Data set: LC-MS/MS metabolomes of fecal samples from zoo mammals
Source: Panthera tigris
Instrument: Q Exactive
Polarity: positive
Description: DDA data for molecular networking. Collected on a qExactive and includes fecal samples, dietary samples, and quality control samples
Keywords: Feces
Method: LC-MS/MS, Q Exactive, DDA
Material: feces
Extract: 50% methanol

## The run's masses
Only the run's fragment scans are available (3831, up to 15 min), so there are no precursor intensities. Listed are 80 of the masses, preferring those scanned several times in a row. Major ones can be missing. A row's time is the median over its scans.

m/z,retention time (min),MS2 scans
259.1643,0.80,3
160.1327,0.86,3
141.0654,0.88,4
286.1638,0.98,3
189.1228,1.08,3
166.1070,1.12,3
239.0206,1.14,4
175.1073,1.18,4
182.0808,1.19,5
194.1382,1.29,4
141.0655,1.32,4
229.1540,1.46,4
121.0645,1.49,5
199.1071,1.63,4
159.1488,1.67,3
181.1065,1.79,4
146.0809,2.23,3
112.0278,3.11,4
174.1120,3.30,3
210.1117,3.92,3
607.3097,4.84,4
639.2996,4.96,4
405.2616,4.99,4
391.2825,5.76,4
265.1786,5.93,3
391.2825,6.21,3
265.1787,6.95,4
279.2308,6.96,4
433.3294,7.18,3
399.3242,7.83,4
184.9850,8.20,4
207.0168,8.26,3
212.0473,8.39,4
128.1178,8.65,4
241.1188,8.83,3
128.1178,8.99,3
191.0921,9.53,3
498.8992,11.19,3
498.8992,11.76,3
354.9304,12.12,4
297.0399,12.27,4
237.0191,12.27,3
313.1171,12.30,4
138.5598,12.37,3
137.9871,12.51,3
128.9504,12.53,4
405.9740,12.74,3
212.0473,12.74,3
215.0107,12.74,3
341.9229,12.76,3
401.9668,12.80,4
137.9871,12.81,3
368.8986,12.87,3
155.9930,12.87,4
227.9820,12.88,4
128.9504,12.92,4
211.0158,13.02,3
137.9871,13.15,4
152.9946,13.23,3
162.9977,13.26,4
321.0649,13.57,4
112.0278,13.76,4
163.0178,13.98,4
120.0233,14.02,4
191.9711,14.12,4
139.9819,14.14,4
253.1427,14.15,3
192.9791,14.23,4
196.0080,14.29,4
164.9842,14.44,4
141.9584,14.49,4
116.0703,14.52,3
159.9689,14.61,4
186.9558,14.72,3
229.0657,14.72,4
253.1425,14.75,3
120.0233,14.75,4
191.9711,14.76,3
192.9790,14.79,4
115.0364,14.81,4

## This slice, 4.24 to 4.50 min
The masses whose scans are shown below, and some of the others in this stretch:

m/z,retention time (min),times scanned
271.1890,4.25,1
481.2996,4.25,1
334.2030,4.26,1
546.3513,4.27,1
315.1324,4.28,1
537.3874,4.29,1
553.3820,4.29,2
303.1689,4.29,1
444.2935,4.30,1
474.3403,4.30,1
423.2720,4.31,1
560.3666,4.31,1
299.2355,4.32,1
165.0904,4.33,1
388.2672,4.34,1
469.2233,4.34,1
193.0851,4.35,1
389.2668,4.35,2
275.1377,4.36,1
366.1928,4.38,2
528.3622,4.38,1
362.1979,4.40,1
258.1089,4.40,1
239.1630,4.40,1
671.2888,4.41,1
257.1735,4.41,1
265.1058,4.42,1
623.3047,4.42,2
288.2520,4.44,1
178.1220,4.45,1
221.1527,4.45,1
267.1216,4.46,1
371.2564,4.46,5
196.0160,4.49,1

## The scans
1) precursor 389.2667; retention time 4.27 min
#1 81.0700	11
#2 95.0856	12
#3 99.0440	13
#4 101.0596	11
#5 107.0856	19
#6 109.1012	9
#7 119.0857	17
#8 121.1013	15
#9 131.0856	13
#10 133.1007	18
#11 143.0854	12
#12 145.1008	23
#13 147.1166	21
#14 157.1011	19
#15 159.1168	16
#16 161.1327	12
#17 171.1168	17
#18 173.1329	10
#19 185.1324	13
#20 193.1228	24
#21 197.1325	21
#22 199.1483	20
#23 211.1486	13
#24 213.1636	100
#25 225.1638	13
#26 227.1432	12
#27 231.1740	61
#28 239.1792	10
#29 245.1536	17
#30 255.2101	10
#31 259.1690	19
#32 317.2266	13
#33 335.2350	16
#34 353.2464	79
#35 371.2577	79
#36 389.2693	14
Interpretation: Composition C24H37O4+; not identified further.
Annotated peaks: 389.2693 C24H37O4+ (precursor) | 371.2577 C24H35O3+ loss of H2O | 353.2464 C24H33O2+ loss of 2 H2O | 317.2266 C24H29+ | 259.1690 C17H23O2+ loss of C7H14O2 | 255.2101 C19H27+ loss of C5H10O4 | 245.1536 C16H21O2+ loss of C8H16O2 | 239.1792 C18H23+ loss of C6H14O4 | 231.1740 C16H23O+ loss of C8H14O3 | 227.1432 C16H19O+ loss of C8H18O3 | 225.1638 C17H21+ loss of C7H16O4 | 213.1636 C16H21+ loss of C8H16O4 | 211.1486 C16H19+ loss of C8H18O4 | 199.1483 C15H19+ loss of C9H18O4 | 197.1325 C15H17+ loss of C9H20O4 | 193.1228 C12H17O2+ loss of C12H20O2 | 185.1324 C14H17+ | 173.1329 C13H17+ | 171.1168 C13H15+ | 161.1327 C12H17+ | 159.1168 C12H15+ | 157.1011 C12H13+ | 147.1166 C11H15+ | 145.1008 C11H13+ | 143.0854 C11H11+ | 133.1007 C10H13+ | 131.0856 C10H11+ | 121.1013 C9H13+ | 119.0857 C9H11+ | 109.1012 C8H13+ | 107.0856 C8H11+ | 101.0596 C5H9O2+ | 99.0440 C5H7O2+ | 95.0856 C7H11+ | 81.0700 C6H9+

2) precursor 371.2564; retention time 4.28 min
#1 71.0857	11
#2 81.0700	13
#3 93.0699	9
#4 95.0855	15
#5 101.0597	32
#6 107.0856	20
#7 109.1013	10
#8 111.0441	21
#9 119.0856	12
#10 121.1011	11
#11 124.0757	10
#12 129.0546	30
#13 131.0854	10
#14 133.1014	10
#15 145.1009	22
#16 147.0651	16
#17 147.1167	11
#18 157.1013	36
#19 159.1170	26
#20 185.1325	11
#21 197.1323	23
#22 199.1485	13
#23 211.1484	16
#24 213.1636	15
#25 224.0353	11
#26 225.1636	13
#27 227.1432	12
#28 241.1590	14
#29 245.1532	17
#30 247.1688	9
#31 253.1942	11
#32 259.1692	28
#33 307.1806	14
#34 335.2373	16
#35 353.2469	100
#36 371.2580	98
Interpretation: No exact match. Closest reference: cholic acid, CC(CCC(=O)O)C1CCC2C3C(O)CC4CC(O)CCC4(C)C3CC(O)C12C ([M+H-2H2O]+ 373.2737), shifted by -2.0157 (-H2). That gives C24H35O3+. The link is tentative.
Annotated peaks: 371.2580 C24H35O3+ (precursor) | 353.2469 C24H33O2+ loss of H2O | 335.2373 C24H31O+ loss of 2 H2O | 259.1692 C17H23O2+ loss of C7H12O | 253.1942 C19H25+ loss of C5H10O3 | 247.1688 C16H23O2+ loss of C8H12O | 245.1532 C16H21O2+ loss of C8H14O | 227.1432 C16H19O+ loss of C8H16O2 | 225.1636 C17H21+ loss of C7H14O3 | 213.1636 C16H21+ loss of C8H14O3 | 211.1484 C16H19+ loss of C8H16O3 | 199.1485 C15H19+ loss of C9H16O3 | 197.1323 C15H17+ loss of C9H18O3 | 185.1325 C14H17+ loss of C10H18O3 | 159.1170 C12H15+ | 157.1013 C12H13+ | 147.1167 C11H15+ | 145.1009 C11H13+ | 133.1014 C10H13+ | 131.0854 C10H11+ | 121.1011 C9H13+ | 119.0856 C9H11+ | 109.1013 C8H13+ | 107.0856 C8H11+ | 101.0597 C5H9O2+ | 95.0855 C7H11+ | 93.0699 C7H9+ | 81.0700 C6H9+

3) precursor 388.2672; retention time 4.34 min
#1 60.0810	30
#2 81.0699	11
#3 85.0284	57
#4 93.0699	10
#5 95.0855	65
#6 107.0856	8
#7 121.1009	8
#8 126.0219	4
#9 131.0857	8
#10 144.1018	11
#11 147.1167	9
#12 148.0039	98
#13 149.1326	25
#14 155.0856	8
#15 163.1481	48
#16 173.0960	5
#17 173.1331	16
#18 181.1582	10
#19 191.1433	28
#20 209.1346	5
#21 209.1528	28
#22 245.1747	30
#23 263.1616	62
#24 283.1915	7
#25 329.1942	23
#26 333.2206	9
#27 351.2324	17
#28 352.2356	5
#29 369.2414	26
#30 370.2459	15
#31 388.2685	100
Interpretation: [M+H]+ of CAR 13:1;O2, C20H37NO6 (rule-based lipid annotation).
Annotated peaks: 388.2685 C20H38NO6+ (precursor) | 245.1747 C13H25O4+ loss of C7H13NO2 | 209.1528 C13H21O2+ loss of C7H17NO4 | 191.1433 C13H19O+ | 181.1582 C12H21O+ | 173.1331 C13H17+ | 173.0960 C12H13O+ | 163.1481 C12H19+ | 155.0856 C12H11+ | 149.1326 C11H17+ | 147.1167 C11H15+ | 144.1018 C7H14NO2+ | 131.0857 C10H11+ | 121.1009 C9H13+ | 107.0856 C8H11+ | 95.0855 C7H11+ | 93.0699 C7H9+ | 85.0284 C4H5O2+ | 81.0699 C6H9+ | 60.0810 C3H10N+

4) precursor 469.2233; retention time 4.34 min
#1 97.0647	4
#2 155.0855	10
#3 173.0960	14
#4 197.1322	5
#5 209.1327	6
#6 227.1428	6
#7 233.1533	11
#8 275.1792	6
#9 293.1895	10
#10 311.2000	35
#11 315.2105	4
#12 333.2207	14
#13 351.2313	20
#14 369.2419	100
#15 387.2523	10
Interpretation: Low-mass fragments fit 155.0855 C12H11+. Formula candidates: C26H34N2O4P+ 0.09.

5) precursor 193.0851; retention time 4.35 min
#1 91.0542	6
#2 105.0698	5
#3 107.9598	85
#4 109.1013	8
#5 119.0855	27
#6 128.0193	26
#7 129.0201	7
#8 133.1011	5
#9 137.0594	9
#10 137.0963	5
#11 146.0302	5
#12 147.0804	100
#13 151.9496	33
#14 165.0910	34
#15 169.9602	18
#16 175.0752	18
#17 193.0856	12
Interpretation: Composition C11H13O3+; not identified further.
Annotated peaks: 193.0856 C11H13O3+ (precursor) | 175.0752 C11H11O2+ loss of H2O | 165.0910 C10H13O2+ loss of CO | 147.0804 C10H11O+ loss of CH2O2 | 137.0963 C9H13O+ loss of C2O2 | 137.0594 C8H9O2+ loss of C3H4O | 119.0855 C9H11+ loss of C2H2O3 | 109.1013 C8H13+ loss of C3O3 | 105.0698 C8H9+ loss of C3H4O3 | 91.0542 C7H7+ loss of C4H6O3

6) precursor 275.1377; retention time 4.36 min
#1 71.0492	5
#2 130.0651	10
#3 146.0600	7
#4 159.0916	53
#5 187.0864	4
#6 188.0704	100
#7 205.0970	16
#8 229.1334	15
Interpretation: C15H19N2O3+; most likely C15H18N2O3 as [M+H]+. No structure assigned.
Possible structures for C15H18N2O3 [M+H]+ (probability): 3-(1H-indol-3-yl)-2-(2-methylpropanamido)propanoic acid, CC(C)C(=O)NC(Cc1c[nH]c2ccccc12)C(=O)O, p=7% | C4:0 N-Acyl Tryptophan, CCCC(=O)NC(Cc1c[nH]c2ccccc12)C(=O)O (in silico), p=5% | not listed, p=88%
Annotated peaks: 229.1334 C14H17N2O+ loss of CH2O2 | 205.0970 C11H13N2O2+ loss of C4H6O | 188.0704 C11H10NO2+ loss of C4H9NO | 187.0864 C11H11N2O+ loss of C4H8O2 | 159.0916 C10H11N2+ loss of C5H8O3 | 146.0600 C9H8NO+ loss of C6H11NO2 | 130.0651 C9H8N+ loss of C6H11NO3 | 71.0492 C4H7O+

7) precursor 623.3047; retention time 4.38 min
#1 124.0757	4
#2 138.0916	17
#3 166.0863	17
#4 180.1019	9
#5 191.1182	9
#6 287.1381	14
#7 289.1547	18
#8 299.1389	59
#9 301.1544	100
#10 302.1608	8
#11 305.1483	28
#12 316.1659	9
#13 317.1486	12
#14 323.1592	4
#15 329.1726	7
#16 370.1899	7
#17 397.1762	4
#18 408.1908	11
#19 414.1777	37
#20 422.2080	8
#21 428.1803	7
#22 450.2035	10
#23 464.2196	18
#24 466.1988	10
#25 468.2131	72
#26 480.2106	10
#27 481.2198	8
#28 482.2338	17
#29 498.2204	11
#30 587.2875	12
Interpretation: C33H43N4O8+; most likely C33H42N4O8 as [M+H]+. No structure assigned. Class: Tetrapyrroles and derivatives.
Annotated peaks: 587.2875 C33H39N4O6+ loss of 2 H2O | 482.2338 C31H32NO4+ | 468.2131 C25H30N3O6+ loss of C8H13NO2 | 464.2196 C28H32O6+• | 428.1803 C22H26N3O6+ loss of C11H17NO2 | 422.2080 C24H28N3O4+ | 414.1777 C22H26N2O6+• | 408.1908 C23H26N3O4+ | 397.1762 C22H25N2O5+ | 370.1899 C24H24N3O+ | 323.1592 C16H23N2O5+ | 317.1486 C17H21N2O4+ | 316.1659 C17H22N3O3+ | 302.1608 C14H24NO6+ | 301.1544 C17H21N2O3+ | 299.1389 C17H19N2O3+ | 289.1547 C16H21N2O3+ | 287.1381 C16H19N2O3+ | 191.1182 C11H15N2O+ | 180.1019 C10H14NO2+ | 166.0863 C9H12NO2+ | 138.0916 C8H12NO+ | 124.0757 C7H10NO+

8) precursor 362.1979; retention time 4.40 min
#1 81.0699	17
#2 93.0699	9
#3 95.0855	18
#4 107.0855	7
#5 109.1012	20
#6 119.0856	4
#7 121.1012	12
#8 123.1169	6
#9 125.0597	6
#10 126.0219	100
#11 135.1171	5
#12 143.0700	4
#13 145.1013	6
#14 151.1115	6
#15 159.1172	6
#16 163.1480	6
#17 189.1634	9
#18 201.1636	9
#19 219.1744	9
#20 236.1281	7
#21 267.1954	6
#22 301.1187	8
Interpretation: Best formula C17H31NO5S as [M+H]+; not identified further.
Annotated peaks: 267.1954 C16H27O3+ loss of CH5NO2S | 219.1744 C15H23O+ | 201.1636 C15H21+ | 189.1634 C14H21+ | 163.1480 C12H19+ loss of C5H13NO5S | 159.1172 C12H15+ | 151.1115 C10H15O+ | 145.1013 C11H13+ | 143.0700 C7H11O3+ | 135.1171 C10H15+ | 126.0219 C2H8NO3S+ | 125.0597 C7H9O2+ | 123.1169 C9H15+ | 121.1012 C9H13+ | 119.0856 C9H11+ | 109.1012 C8H13+ | 107.0855 C8H11+ | 95.0855 C7H11+ | 93.0699 C7H9+ | 81.0699 C6H9+

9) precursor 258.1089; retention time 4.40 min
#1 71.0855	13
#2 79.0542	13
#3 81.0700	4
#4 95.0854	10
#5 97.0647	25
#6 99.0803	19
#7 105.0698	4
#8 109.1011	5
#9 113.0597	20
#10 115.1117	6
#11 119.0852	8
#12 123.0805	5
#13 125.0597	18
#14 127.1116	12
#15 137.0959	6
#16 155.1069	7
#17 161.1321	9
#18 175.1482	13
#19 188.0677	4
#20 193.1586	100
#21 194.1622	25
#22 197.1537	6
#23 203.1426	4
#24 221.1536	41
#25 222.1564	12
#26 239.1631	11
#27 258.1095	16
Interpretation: Composition C13H17NNaO3+; not identified further. Another ion of the same compound would help confirm this. Much of the strong signal is not assigned to this ion.

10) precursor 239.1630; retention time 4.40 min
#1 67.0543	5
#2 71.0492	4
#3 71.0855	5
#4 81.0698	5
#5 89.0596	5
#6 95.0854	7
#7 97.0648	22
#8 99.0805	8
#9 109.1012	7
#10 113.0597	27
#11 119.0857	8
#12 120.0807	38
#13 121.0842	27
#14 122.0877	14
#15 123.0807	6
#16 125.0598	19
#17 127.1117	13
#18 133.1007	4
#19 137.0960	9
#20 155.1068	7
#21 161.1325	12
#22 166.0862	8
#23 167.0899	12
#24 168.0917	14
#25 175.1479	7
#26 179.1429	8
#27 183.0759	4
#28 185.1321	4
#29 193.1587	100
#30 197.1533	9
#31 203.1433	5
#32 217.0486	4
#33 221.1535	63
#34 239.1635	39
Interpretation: Precursor loses H2O to 221.1535, CH2O2 to 193.1587. Low-mass fragments fit 161.1325 C12H17+, 155.1068 C9H15O2+, 137.0960 C9H13O+, 127.1117 C8H15O+, 125.0598 C7H9O2+, 123.0807 C8H11O+, 119.0857 C9H11+, 113.0597 C6H9O2+, 109.1012 C8H13+, 99.0805 C6H11O+, 97.0648 C6H9O+, 95.0854 C7H11+, 71.0855 C5H11+.

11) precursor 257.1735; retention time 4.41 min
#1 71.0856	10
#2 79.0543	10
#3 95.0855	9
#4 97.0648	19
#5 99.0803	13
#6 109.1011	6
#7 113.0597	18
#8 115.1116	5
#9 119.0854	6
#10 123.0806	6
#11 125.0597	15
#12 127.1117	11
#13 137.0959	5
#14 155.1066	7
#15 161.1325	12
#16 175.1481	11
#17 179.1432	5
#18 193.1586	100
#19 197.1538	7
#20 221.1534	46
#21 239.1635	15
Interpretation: Composition C14H25O4+; not identified further.
Annotated peaks: 239.1635 C14H23O3+ loss of H2O | 221.1534 C14H21O2+ loss of 2 H2O | 197.1538 C12H21O2+ loss of C2H4O2 | 193.1586 C13H21O+ loss of CH2O2 + H2O | 179.1432 C12H19O+ loss of C2H6O3 | 175.1481 C13H19+ | 161.1325 C12H17+ | 155.1066 C9H15O2+ loss of C5H10O2 | 137.0959 C9H13O+ loss of C5H12O3 | 127.1117 C8H15O+ loss of C6H10O3 | 125.0597 C7H9O2+ loss of C7H16O2 | 123.0806 C8H11O+ loss of C6H14O3 | 119.0854 C9H11+ | 115.1116 C7H15O+ loss of C7H10O3 | 113.0597 C6H9O2+ loss of C8H16O2 | 109.1011 C8H13+ loss of C6H12O4 | 99.0803 C6H11O+ loss of C8H14O3 | 97.0648 C6H9O+ loss of C8H16O3 | 95.0855 C7H11+ loss of C7H14O4 | 79.0543 C6H7+ loss of C8H18O4 | 71.0856 C5H11+ loss of C9H14O4

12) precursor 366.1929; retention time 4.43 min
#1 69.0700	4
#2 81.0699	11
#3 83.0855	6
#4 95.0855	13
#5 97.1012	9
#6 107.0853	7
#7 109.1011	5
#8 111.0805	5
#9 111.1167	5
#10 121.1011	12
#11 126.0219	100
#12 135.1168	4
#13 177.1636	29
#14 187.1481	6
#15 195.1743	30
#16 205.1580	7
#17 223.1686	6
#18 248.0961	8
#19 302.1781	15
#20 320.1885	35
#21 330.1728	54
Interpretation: C16H32NO6S+; most likely C16H31NO6S as [M+H]+. No structure assigned.
Possible structures for C16H31NO6S [M+H]+ (probability): O=C(O)CCCCCCCCCCCCC(=O)NCCS(=O)(=O)O (in silico), p=18% | not listed, p=82%
Annotated peaks: 330.1728 C16H28NO4S+ loss of 2 H2O | 320.1885 C15H30NO4S+ loss of CH2O2 | 302.1781 C15H28NO3S+ loss of CH2O2 + H2O | 223.1686 C14H23O2+ | 205.1580 C14H21O+ | 195.1743 C13H23O+ loss of C3H9NO5S | 187.1481 C14H19+ | 177.1636 C13H21+ | 135.1168 C10H15+ | 126.0219 C2H8NO3S+ | 121.1011 C9H13+ | 111.1167 C8H15+ | 111.0805 C7H11O+ | 109.1011 C8H13+ | 107.0853 C8H11+ | 97.1012 C7H13+ | 95.0855 C7H11+ | 83.0855 C6H11+ | 81.0699 C6H9+ | 69.0700 C5H9+

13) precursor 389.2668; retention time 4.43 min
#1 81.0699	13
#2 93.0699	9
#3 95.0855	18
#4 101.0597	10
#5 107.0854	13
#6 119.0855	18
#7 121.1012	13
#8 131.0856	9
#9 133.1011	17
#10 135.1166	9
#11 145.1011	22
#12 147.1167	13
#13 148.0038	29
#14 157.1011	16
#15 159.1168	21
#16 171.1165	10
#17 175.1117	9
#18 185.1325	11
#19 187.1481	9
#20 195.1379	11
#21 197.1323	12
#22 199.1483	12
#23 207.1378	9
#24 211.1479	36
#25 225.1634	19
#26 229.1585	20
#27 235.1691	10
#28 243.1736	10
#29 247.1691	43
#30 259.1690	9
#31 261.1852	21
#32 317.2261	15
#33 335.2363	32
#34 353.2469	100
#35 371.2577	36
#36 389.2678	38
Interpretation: Composition C24H37O4+; not identified further.
Annotated peaks: 389.2678 C24H37O4+ (precursor) | 371.2577 C24H35O3+ loss of H2O | 353.2469 C24H33O2+ loss of 2 H2O | 335.2363 C24H31O+ loss of 3 H2O | 317.2261 C24H29+ | 261.1852 C17H25O2+ loss of C7H12O2 | 259.1690 C17H23O2+ loss of C7H14O2 | 247.1691 C16H23O2+ loss of C8H14O2 | 243.1736 C17H23O+ loss of C7H14O3 | 235.1691 C15H23O2+ loss of C9H14O2 | 229.1585 C16H21O+ loss of C8H16O3 | 225.1634 C17H21+ loss of C7H16O4 | 211.1479 C16H19+ loss of C8H18O4 | 207.1378 C13H19O2+ loss of C11H18O2 | 199.1483 C15H19+ loss of C9H18O4 | 197.1323 C15H17+ loss of C9H20O4 | 195.1379 C12H19O2+ loss of C12H18O2 | 187.1481 C14H19+ | 185.1325 C14H17+ | 175.1117 C12H15O+ | 171.1165 C13H15+ | 159.1168 C12H15+ | 157.1011 C12H13+ | 147.1167 C11H15+ | 145.1011 C11H13+ | 135.1166 C10H15+ | 133.1011 C10H13+ | 131.0856 C10H11+ | 121.1012 C9H13+ | 119.0855 C9H11+ | 107.0854 C8H11+ | 101.0597 C5H9O2+ | 95.0855 C7H11+ | 93.0699 C7H9+ | 81.0699 C6H9+

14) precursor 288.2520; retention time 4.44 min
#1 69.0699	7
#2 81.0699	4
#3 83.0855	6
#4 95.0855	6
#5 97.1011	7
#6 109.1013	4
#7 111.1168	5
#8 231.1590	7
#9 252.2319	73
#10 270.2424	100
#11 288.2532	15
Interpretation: A weak lead: SPB 16:1;O3, C16H33NO3, [M+H]+.
Annotated peaks: 288.2532 C16H34NO3+ (precursor) | 270.2424 C16H32NO2+ loss of H2O | 252.2319 C16H30NO+ loss of 2 H2O | 111.1168 C8H15+ loss of C8H19NO3 | 109.1013 C8H13+ | 97.1011 C7H13+ loss of C9H21NO3 | 95.0855 C7H11+ | 83.0855 C6H11+ | 81.0699 C6H9+ | 69.0699 C5H9+

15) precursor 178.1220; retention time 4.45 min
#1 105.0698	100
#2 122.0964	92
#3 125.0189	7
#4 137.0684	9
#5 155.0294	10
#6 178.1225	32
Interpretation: Likely N-Phenethylpropionamide, CCC(=O)NCCc1ccccc1 (C11H15NO, [M+H]+).
Possible structures for C11H15NO [M+H]+ (probability): N-Phenethylpropionamide, CCC(=O)NCCc1ccccc1, p=75% | not listed, p=25%
Annotated peaks: 178.1225 C11H16NO+ (precursor) | 122.0964 C8H12N+ from *NCCc1ccccc1 | 105.0698 C8H9+ from *CCc1ccccc1

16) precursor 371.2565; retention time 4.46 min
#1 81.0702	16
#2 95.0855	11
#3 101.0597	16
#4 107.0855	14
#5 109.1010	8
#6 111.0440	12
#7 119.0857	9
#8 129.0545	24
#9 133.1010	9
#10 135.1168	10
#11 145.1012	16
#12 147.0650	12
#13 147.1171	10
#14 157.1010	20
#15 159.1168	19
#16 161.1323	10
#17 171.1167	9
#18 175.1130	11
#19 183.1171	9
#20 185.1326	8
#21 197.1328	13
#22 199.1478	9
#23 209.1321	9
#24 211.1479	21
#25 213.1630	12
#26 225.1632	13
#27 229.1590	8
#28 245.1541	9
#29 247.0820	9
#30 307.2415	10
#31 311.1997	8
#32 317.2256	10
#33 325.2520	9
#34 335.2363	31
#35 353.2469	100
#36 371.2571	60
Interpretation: Composition C24H35O3+; not identified further. Class: Steroids and steroid derivatives.
Annotated peaks: 371.2571 C24H35O3+ (precursor) | 353.2469 C24H33O2+ loss of H2O | 335.2363 C24H31O+ loss of 2 H2O | 325.2520 C23H33O+ loss of CH2O2 | 317.2256 C24H29+ loss of 3 H2O | 311.1997 C21H27O2+ loss of C3H8O | 307.2415 C23H31+ loss of CH2O2 + H2O | 245.1541 C16H21O2+ loss of C8H14O | 229.1590 C16H21O+ loss of C8H14O2 | 225.1632 C17H21+ loss of C7H14O3 | 213.1630 C16H21+ loss of C8H14O3 | 211.1479 C16H19+ loss of C8H16O3 | 209.1321 C16H17+ loss of C8H18O3 | 199.1478 C15H19+ loss of C9H16O3 | 197.1328 C15H17+ loss of C9H18O3 | 185.1326 C14H17+ loss of C10H18O3 | 183.1171 C14H15+ loss of C10H20O3 | 171.1167 C13H15+ | 161.1323 C12H17+ | 159.1168 C12H15+ | 157.1010 C12H13+ | 147.1171 C11H15+ | 145.1012 C11H13+ | 135.1168 C10H15+ | 133.1010 C10H13+ | 129.0545 C6H9O3+ | 119.0857 C9H11+ | 111.0440 C6H7O2+ | 109.1010 C8H13+ | 107.0855 C8H11+ | 101.0597 C5H9O2+ | 95.0855 C7H11+ | 81.0702 C6H9+

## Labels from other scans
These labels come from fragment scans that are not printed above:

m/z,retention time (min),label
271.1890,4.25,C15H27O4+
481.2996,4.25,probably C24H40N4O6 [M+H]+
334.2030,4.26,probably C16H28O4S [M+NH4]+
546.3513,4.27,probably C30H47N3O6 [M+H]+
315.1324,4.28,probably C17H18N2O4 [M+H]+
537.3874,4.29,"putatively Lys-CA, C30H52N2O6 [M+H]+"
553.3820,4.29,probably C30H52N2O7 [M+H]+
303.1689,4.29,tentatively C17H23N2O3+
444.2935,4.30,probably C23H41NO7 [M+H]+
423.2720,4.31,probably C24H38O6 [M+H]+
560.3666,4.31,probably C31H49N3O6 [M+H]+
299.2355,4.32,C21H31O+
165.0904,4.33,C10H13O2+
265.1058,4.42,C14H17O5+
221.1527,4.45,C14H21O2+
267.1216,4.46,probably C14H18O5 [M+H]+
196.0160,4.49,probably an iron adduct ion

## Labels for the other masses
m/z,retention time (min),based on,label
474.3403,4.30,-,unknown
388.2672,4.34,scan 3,"CAR 13:1;O2, C20H37NO6 [M+H]+"
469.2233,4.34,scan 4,unknown
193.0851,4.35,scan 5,C11H13O3+
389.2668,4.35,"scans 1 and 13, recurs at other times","C24H37O4+ (perhaps background, or a peak's tail)"
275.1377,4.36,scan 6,probably C15H18N2O3 [M+H]+
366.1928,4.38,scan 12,probably C16H31NO6S [M+H]+
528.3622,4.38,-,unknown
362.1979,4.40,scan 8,probably C17H31NO5S [M+H]+
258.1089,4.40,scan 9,probably C13H17NNaO3+ (the spectrum may be mixed)
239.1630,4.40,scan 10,unknown
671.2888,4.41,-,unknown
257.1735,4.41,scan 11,C14H25O4+
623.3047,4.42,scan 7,probably C33H42N4O8 [M+H]+
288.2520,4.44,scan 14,"tentatively SPB 16:1;O3, C16H33NO3 [M+H]+"
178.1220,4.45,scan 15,"likely N-Phenethylpropionamide, C11H15NO [M+H]+"
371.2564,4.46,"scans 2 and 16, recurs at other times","C24H35O3+ (perhaps background, or a peak's tail)"